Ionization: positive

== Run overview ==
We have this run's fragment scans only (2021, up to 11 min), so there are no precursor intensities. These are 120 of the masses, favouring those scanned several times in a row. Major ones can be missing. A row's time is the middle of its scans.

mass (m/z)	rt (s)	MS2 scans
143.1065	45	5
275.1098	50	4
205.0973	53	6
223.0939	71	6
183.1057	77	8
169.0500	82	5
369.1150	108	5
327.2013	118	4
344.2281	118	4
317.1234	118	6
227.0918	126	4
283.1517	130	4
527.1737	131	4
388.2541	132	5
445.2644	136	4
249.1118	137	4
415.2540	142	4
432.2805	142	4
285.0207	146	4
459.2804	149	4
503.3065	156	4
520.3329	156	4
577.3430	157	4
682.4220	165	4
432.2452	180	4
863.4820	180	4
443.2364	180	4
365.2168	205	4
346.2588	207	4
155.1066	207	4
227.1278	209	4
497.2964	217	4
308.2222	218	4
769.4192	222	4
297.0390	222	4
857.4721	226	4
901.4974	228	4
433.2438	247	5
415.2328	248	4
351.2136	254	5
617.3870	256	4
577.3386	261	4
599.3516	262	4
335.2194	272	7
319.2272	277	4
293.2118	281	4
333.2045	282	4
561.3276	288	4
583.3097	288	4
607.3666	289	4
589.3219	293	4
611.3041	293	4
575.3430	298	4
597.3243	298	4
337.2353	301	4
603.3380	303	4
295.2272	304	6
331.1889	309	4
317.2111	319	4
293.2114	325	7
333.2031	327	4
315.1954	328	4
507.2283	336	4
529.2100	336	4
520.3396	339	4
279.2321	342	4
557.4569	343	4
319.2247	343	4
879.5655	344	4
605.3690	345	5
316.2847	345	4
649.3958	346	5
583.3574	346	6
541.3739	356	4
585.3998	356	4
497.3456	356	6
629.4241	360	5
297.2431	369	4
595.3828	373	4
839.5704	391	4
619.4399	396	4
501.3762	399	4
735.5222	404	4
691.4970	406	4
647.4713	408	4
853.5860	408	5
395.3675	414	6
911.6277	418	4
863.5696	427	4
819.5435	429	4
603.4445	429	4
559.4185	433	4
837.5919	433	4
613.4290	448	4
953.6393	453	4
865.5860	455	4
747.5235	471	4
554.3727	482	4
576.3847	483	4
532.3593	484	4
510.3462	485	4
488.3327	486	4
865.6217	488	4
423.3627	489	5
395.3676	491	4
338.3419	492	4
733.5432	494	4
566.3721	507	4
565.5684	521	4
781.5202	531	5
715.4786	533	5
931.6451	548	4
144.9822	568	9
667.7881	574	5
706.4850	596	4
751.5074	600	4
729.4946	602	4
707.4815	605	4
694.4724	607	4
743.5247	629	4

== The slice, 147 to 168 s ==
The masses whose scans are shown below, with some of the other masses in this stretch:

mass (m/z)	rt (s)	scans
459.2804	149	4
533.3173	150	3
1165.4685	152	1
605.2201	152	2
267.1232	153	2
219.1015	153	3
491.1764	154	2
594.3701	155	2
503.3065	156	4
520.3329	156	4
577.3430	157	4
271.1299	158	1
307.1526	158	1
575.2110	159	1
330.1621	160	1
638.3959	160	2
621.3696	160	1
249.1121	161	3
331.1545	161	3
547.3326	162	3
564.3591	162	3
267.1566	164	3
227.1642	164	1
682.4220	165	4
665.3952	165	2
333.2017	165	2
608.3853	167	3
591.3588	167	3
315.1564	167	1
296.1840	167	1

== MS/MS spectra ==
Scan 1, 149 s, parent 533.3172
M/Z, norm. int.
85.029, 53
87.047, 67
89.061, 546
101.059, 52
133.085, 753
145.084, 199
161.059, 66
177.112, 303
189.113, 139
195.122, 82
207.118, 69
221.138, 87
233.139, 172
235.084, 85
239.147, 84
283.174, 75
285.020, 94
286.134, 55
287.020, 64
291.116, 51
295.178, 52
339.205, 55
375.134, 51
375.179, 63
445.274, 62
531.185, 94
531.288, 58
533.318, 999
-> Best ion formula, uncertain: C23H49O13+. A better scan would help confirm this.
Candidates for C23H48O13 [M+H]+, with the chance of each: OCCOCCOCCOCC(COCCOCCO)(COCCOCCO)COCCOCCO 0.24; COC(O)COCCOCCOCCOCCOCCOCCOCCOCCOCCOCCO 0.07; none of these 0.69
Peaks: 85.029 C4H5O2+; 101.059 C5H9O2+; 133.085 C6H13O3+; 161.059 C10H9O2+; 177.112 C8H17O4+; 189.113 C9H17O4+; 195.122 C8H19O5+; 221.138 C10H21O5+; 233.139 C11H21O5+; 283.174 C12H27O7+; 533.318 precursor

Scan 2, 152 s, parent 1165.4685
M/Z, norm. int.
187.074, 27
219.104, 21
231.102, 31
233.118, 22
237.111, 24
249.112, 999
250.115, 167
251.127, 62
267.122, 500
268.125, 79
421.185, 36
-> The ion is C56H77O26+. Likely class: Lignan glycosides.
Peaks: 249.112 C14H17O4+; 251.127 C14H19O4+; 267.122 C14H19O5+

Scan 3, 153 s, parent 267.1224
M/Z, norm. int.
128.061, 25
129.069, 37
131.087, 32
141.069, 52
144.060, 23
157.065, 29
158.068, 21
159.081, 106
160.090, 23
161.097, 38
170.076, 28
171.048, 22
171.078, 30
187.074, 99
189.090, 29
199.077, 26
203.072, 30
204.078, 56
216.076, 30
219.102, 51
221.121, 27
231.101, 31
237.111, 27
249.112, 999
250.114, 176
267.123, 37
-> The ion is C14H19O5+.
Peaks: 141.069 C11H9+; 159.081 C11H11O+; 187.074 C12H11O2+; 219.102 C13H15O3+; 249.112 C14H17O4+; 267.123 precursor

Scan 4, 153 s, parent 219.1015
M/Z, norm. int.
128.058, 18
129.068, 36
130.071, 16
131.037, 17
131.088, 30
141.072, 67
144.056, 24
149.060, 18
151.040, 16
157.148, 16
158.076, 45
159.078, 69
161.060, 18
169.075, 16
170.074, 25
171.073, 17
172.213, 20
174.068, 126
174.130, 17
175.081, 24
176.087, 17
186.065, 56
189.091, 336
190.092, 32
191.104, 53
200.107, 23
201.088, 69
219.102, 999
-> The ion is C13H15O3+.

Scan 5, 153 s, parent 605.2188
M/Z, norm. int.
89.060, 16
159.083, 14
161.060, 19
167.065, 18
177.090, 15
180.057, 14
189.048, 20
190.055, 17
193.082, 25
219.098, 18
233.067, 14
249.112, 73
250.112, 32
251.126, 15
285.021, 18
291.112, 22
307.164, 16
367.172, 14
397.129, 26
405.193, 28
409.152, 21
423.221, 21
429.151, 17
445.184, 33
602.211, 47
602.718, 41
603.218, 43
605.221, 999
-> The ion is C28H38NaO13+. A better scan would help confirm this.

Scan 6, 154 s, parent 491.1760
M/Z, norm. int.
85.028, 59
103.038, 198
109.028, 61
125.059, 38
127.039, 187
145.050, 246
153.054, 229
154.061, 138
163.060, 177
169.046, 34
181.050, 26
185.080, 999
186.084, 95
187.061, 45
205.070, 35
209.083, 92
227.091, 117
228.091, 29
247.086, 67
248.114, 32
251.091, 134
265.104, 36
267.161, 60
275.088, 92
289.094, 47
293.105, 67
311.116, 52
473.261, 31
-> C21H31O13+; most likely C21H30O13 as [M+H]+. No structure assigned. Likely class: Saccharolipids.
Candidates for C21H30O13 [M+H]+, with the chance of each: COc1cc(OC2OC(COC(=O)CC(C)(O)CC(=O)O)C(O)C(O)C2O)cc(OC)c1OC (in silico) 0.21; none of these 0.79
Peaks: 85.028 C4H5O2+; 103.038 C4H7O3+; 109.028 C6H5O2+; 127.039 C6H7O3+; 145.050 C6H9O4+; 153.054 C8H9O3+; 163.060 C6H11O5+; 185.080 C9H13O4+; 227.091 C11H15O5+; 251.091 C13H15O5+

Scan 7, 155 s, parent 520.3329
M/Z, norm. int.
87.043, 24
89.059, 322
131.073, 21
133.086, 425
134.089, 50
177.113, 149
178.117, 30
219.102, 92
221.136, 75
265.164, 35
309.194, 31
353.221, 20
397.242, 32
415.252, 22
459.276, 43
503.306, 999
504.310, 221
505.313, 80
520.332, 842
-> [M+NH4]+ of C22H46O12, probably undecaethylene glycol, OCCOCCOCCOCCOCCOCCOCCOCCOCCOCCOCCO. Likely class: Organooxygen compounds.
Candidates for C22H46O12 [M+NH4]+, with the chance of each: undecaethylene glycol, OCCOCCOCCOCCOCCOCCOCCOCCOCCOCCOCCO 0.86; none of these 0.14
Peaks: 89.059 C4H9O2+ (*CCOCCO); 133.086 C6H13O3+ (*CCOCCOCCO); 177.113 C8H17O4+ (*CCOCCOCCOCCO); 219.102 C13H15O3+; 503.306 C22H47O12+; 520.332 precursor

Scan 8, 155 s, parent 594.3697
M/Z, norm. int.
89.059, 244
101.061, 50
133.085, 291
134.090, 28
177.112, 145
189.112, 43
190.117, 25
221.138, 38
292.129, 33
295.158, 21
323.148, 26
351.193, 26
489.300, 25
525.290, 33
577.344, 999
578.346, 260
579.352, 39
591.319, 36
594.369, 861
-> C25H56NO14+; most likely C25H52O14 as [M+NH4]+. No structure assigned. Likely class: Glycerolipids.
Candidates for C25H52O14 [M+NH4]+, with the chance of each: OCCOCCOCCOCCOCCOCCOCC(O)COCCOCCOCCOCCOCCO (in silico) 0.06; OCCOCCOCCOCCOCCOCCOCCOCC(O)COCCOCCOCCOCCO (in silico) 0.04; none of these 0.90
Peaks: 89.059 C4H9O2+; 133.085 C6H13O3+; 177.112 C8H17O4+; 189.112 C9H17O4+; 577.344 C25H53O14+; 594.369 precursor

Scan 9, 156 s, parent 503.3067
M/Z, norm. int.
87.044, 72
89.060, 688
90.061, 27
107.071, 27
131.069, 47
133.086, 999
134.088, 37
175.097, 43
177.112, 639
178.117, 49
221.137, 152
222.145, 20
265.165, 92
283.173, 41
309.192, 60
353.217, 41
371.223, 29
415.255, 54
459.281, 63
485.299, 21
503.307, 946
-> Elutes with scan 7, and the two masses fit one molecule, C22H46O12, as [M+NH4]+ there and [M+H]+ here. Neutral formula C22H46O12 ([M+H]+); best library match undecaethylene glycol, SMILES OCCOCCOCCOCCOCCOCCOCCOCCOCCOCCOCCO. Class: Organooxygen compounds.
Peaks: 87.044 C4H7O2+; 89.060 C4H9O2+ (*CCOCCO); 107.071 C4H11O3+ (*OCCOCCO); 131.069 C6H11O3+; 133.086 C6H13O3+ (*CCOCCOCCO); 175.097 C8H15O4+; 177.112 C8H17O4+ (*CCOCCOCCOCCO); 221.137 C10H21O5+ (*CCOCCOCCOCCOCCO); 265.165 C12H25O6+ (*CCOCCOCCOCCOCCOCCO); 459.281 C20H43O11+; 503.307 precursor

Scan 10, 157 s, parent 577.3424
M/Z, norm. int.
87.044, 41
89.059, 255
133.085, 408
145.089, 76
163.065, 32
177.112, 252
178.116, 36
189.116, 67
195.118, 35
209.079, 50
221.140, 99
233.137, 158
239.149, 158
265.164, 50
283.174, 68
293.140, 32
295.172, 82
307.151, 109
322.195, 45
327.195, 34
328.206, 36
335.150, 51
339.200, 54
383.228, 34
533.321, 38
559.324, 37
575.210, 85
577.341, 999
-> Comes out with scan 8, and together they fit one molecule, C25H52O14, as [M+NH4]+ there and [M+H]+ here. The ion is then C25H53O14+.
Peaks: 87.044 C4H7O2+; 89.059 C4H9O2+; 133.085 C6H13O3+; 177.112 C8H17O4+; 233.137 C11H21O5+; 239.149 C10H23O6+; 265.164 C12H25O6+; 283.174 C12H27O7+; 339.200 C15H31O8+; 383.228 C17H35O9+; 577.341 precursor

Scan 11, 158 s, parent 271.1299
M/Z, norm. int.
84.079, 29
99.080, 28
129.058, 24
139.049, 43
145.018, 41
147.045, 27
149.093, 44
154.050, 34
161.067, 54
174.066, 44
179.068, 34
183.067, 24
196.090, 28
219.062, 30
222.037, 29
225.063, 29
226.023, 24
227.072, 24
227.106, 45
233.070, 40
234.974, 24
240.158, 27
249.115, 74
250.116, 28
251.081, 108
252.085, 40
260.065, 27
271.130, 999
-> By mass alone: 154.050 C7H8NO3+, 139.049 C6H7N2O2+.

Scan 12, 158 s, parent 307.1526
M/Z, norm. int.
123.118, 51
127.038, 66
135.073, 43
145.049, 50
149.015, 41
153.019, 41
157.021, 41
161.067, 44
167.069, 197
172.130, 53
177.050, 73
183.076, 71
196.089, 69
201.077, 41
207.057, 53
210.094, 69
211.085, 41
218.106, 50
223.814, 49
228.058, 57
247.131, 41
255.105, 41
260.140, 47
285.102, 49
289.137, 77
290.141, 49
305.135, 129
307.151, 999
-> Best ion formula, uncertain: C15H24NaO5+. A better scan would help confirm this.

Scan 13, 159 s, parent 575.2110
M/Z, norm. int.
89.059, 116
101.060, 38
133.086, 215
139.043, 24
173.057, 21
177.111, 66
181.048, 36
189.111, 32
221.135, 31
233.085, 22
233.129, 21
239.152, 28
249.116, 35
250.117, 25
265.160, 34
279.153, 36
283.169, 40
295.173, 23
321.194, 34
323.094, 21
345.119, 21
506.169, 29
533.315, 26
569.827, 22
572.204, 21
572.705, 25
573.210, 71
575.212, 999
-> Best ion formula, uncertain: C27H36NaO12+. A better scan would help confirm this.
Candidates for C27H36O12 [M+Na]+, with the chance of each: Lyoniside, COc1cc(C2c3c(cc(OC)c(O)c3OC)CC(CO)C2COC2OCC(O)C(O)C2O)cc(OC)c1O 0.17; none of these 0.83
Peaks: 89.059 C4H9O2+; 101.060 C5H9O2+; 133.086 C6H13O3+; 173.057 C9H10NaO2+; 177.111 C8H17O4+; 189.111 C9H17O4+; 283.169 C19H23O2+; 295.173 C13H27O7+; 323.094 C10H20NaO10+; 345.119 C15H21O9+; 575.212 precursor

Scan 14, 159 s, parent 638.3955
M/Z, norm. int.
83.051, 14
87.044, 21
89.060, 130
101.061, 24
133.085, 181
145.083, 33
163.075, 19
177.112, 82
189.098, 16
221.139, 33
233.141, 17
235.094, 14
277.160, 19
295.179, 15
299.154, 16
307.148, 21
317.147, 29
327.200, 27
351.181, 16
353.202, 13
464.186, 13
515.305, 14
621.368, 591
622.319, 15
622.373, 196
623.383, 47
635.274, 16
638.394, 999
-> C27H60NO15+; most likely C27H56O15 as [M+NH4]+. No structure assigned. Likely class: Glycerolipids.
Peaks: 89.060 C4H9O2+; 133.085 C6H13O3+; 177.112 C8H17O4+; 221.139 C10H21O5+; 327.200 C14H31O8+; 621.368 C27H57O15+; 638.394 precursor

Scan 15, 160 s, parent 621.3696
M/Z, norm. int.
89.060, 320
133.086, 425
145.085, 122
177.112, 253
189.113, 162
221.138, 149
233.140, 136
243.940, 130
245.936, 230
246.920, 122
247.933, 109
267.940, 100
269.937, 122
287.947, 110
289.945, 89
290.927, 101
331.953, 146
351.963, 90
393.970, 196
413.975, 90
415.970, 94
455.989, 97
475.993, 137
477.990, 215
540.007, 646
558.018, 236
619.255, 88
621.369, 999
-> Comes out with scan 14, and together they fit one molecule, C27H56O15, as [M+NH4]+ there and [M+H]+ here. The ion is then C27H57O15+.

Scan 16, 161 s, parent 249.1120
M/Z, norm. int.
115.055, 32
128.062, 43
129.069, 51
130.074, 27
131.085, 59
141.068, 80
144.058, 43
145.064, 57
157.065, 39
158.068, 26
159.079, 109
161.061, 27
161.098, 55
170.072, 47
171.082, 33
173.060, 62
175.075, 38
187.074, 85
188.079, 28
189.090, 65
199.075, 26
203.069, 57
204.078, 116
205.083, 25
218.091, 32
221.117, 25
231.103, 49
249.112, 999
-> Best ion formula, uncertain: C14H17O4+. A better scan would help confirm this.

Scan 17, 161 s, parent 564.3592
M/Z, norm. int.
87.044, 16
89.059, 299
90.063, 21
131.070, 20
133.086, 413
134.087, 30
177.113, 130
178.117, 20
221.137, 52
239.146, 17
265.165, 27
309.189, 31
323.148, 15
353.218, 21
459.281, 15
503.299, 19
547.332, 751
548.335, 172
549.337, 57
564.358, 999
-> [M+NH4]+ of C24H50O13. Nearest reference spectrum dodecaethylene glycol, OCCOCCOCCOCCOCCOCCOCCOCCOCCOCCOCCOCCO; the fit is partial, so an isomer is as likely. Belongs to Organic oxygen compounds / Organooxygen compounds.
Peaks: 87.044 C4H7O2+; 89.059 C4H9O2+; 131.070 C6H11O3+; 133.086 C6H13O3+; 177.113 C8H17O4+; 265.165 C12H25O6+; 309.189 C14H29O7+; 547.332 C24H51O13+; 564.358 precursor

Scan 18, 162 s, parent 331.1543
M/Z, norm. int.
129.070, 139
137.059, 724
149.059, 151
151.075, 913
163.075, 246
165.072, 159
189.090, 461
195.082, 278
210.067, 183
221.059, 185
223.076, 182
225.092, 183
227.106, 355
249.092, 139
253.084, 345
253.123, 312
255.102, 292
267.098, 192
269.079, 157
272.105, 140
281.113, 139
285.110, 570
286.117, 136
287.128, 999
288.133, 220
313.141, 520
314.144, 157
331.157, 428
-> The ion is C19H23O5+.
Peaks: 129.070 C10H9+; 137.059 C8H9O2+; 149.059 C9H9O2+; 151.075 C9H11O2+; 163.075 C10H11O2+; 189.090 C12H13O2+; 210.067 C14H10O2+•; 227.106 C15H15O2+; 253.084 C16H13O3+; 253.123 C17H17O2+; 255.102 C16H15O3+; 269.079 C16H13O4+; 285.110 C17H17O4+; 287.128 C17H19O4+; 313.141 C19H21O4+; 331.157 precursor

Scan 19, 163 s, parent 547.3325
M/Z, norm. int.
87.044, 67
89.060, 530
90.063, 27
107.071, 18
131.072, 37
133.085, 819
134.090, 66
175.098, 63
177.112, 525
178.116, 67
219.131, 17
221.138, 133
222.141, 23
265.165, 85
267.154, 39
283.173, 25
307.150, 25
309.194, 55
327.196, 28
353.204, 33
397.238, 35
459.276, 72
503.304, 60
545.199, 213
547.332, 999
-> Comes out with scan 17, and together they fit one molecule, C24H50O13, as [M+NH4]+ there and [M+H]+ here. [M+H]+ of C24H50O13, probably dodecaethylene glycol, OCCOCCOCCOCCOCCOCCOCCOCCOCCOCCOCCOCCO. Likely class: Organooxygen compounds.
Candidates for C24H50O13 [M+H]+, with the chance of each: dodecaethylene glycol, OCCOCCOCCOCCOCCOCCOCCOCCOCCOCCOCCOCCO 0.70; none of these 0.30
Peaks: 87.044 C4H7O2+; 89.060 C4H9O2+ (*CCOCCO); 133.085 C6H13O3+ (*CCOCCOCCO); 177.112 C8H17O4+ (*CCOCCOCCOCCO); 221.138 C10H21O5+ (*CCOCCOCCOCCOCCO); 265.165 C12H25O6+ (*CCOCCOCCOCCOCCOCCO); 503.304 C22H47O12+; 547.332 precursor

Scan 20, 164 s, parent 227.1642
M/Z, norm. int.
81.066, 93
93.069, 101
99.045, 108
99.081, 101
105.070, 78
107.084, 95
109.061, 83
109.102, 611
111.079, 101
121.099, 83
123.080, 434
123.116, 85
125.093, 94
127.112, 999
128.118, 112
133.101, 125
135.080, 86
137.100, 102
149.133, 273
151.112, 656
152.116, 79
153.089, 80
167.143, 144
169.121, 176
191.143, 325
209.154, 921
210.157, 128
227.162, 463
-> C13H23O3+; most likely C13H22O3 as [M+H]+. No structure assigned.
Candidates for C13H22O3 [M+H]+, with the chance of each: 6,6-dimethyl-2,5,10-undecanetrione, CC(=O)CCCC(C)(C)C(=O)CCC(C)=O 0.19; none of these 0.81
Peaks: 93.069 C7H9+; 99.081 C6H11O+; 105.070 C8H9+; 109.102 C8H13+; 111.079 C7H11O+; 123.080 C8H11O+; 123.116 C9H15+; 127.112 C8H15O+; 133.101 C10H13+; 149.133 C11H17+; 151.112 C10H15O+; 167.143 C11H19O+; 191.143 C13H19O+; 209.154 C13H21O2+; 227.162 precursor

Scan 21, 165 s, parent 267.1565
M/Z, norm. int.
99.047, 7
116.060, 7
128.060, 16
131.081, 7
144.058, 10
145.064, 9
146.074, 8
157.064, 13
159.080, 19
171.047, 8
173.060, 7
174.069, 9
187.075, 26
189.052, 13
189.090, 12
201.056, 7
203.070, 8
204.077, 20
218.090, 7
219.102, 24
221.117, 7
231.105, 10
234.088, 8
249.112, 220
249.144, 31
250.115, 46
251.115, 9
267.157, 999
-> Best ion formula, uncertain: C13H24NaO4+. A better scan would help confirm this.

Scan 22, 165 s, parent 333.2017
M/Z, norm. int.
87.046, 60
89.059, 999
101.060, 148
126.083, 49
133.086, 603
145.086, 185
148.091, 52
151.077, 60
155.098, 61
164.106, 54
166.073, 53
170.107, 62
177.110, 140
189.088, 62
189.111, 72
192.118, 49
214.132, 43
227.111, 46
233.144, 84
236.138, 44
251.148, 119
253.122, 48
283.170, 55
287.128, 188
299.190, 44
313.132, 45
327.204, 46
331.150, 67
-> By mass alone: 133.086 C6H13O3+, 89.059 C4H9O2+. Often a marker: 133.086 (polyethylene glycol unit), 89.059 (polyethylene glycol unit); isomers are possible. Candidate ion formulas, none certain: C15H29N2O6+ 0.11.

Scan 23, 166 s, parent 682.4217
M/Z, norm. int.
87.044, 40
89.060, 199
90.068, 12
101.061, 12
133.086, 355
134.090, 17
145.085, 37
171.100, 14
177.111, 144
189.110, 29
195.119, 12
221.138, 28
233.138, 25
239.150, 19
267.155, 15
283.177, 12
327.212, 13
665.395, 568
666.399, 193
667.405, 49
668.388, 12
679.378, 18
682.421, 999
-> Best ion formula, uncertain: C29H64NO16+. Another ion of the same compound would help confirm this.
Peaks: 87.044 C4H7O2+; 89.060 C4H9O2+; 133.086 C6H13O3+; 145.085 C7H13O3+; 221.138 C10H21O5+; 233.138 C11H21O5+; 665.395 C29H61O16+; 682.421 precursor

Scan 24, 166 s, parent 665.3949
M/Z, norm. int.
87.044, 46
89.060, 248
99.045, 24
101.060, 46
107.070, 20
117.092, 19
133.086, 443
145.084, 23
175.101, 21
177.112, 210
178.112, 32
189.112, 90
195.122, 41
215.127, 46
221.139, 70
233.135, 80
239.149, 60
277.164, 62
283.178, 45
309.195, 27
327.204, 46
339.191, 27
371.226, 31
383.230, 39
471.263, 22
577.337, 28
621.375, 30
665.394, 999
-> C29H61O16+; most likely C29H60O16 as [M+H]+. No structure assigned.
Peaks: 87.044 C4H7O2+; 89.060 C4H9O2+; 101.060 C5H9O2+; 107.070 C4H11O3+; 117.092 C6H13O2+; 133.086 C6H13O3+; 177.112 C8H17O4+; 189.112 C9H17O4+; 195.122 C8H19O5+; 215.127 C11H19O4+; 239.149 C10H23O6+; 277.164 C13H25O6+; 371.226 C16H35O9+; 665.394 precursor

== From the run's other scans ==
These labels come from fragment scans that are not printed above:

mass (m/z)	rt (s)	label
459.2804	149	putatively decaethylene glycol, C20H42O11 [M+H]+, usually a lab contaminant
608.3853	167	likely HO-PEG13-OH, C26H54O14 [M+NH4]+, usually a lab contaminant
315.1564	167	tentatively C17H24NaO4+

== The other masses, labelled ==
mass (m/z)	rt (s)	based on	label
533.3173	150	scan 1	tentatively C23H49O13+, in a PEG-type series, so probably a contaminant
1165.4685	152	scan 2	C56H77O26+
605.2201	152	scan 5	probably C28H38NaO13+
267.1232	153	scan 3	C14H19O5+
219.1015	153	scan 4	probably C13H15O3+
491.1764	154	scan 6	probably C21H30O13 [M+H]+
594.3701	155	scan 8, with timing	probably [M+NH4]+ of the molecule that gives 577.3430 (C25H52O14), in a PEG-type series, so probably a contaminant
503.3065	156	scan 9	putatively undecaethylene glycol, C22H46O12 [M+H]+, usually a lab contaminant
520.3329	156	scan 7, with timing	probably [M+NH4]+ of the molecule that gives 503.3065 (putatively undecaethylene glycol), usually a lab contaminant
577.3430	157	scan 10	probably C25H52O14 [M+H]+, in a PEG-type series, so probably a contaminant
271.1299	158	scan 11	not assigned
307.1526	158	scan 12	tentatively C15H24NaO5+
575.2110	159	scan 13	tentatively C27H36NaO12+
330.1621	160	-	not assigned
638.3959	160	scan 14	probably C27H56O15 [M+NH4]+, in a PEG-type series, so probably a contaminant
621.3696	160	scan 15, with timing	probably [M+H]+ of the molecule that gives 638.3959 (C27H56O15), in a PEG-type series, so probably a contaminant
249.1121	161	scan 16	tentatively C14H17O4+
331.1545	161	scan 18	C19H23O5+
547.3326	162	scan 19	likely dodecaethylene glycol, C24H50O13 [M+H]+, usually a lab contaminant
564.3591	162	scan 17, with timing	probably [M+NH4]+ of the molecule that gives 547.3326 (likely dodecaethylene glycol), usually a lab contaminant
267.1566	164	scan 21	tentatively C13H24NaO4+
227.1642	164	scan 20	probably C13H22O3 [M+H]+
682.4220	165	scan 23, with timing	probably [M+NH4]+ of the molecule that gives 665.3952 (C29H60O16), in a PEG-type series, so probably a contaminant
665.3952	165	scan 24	probably C29H60O16 [M+H]+, in a PEG-type series, so probably a contaminant
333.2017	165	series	likely an ethoxylated polymer, in a series 44.026 Da apart in neutral mass
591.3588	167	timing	probably [M+H]+ of the molecule that gives 608.3853 (likely HO-PEG13-OH), usually a lab contaminant
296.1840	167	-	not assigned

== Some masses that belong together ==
- At 156 s, 2 masses probably come from one molecule, putatively undecaethylene glycol (C22H46O12), usually a lab contaminant: 503.3065 [M+H]+ and 520.3329 [M+NH4]+.
- At 157 s, 2 masses probably come from one molecule, C25H52O14, in a PEG-type series, so probably a contaminant: 577.3430 [M+H]+ and 594.3701 [M+NH4]+.
- At 160 s, 2 masses probably come from one molecule, C27H56O15, in a PEG-type series, so probably a contaminant: 638.3959 [M+NH4]+ and 621.3696 [M+H]+.
- At 162 s, 2 masses probably come from one molecule, likely dodecaethylene glycol (C24H50O13), usually a lab contaminant: 547.3326 [M+H]+ and 564.3591 [M+NH4]+.
- At 165 s, 2 masses probably come from one molecule, C29H60O16, in a PEG-type series, so probably a contaminant: 665.3952 [M+H]+ and 682.4220 [M+NH4]+.
- At 167 s, 2 masses probably come from one molecule, likely HO-PEG13-OH (C26H54O14), usually a lab contaminant: 608.3853 [M+NH4]+ and 591.3588 [M+H]+.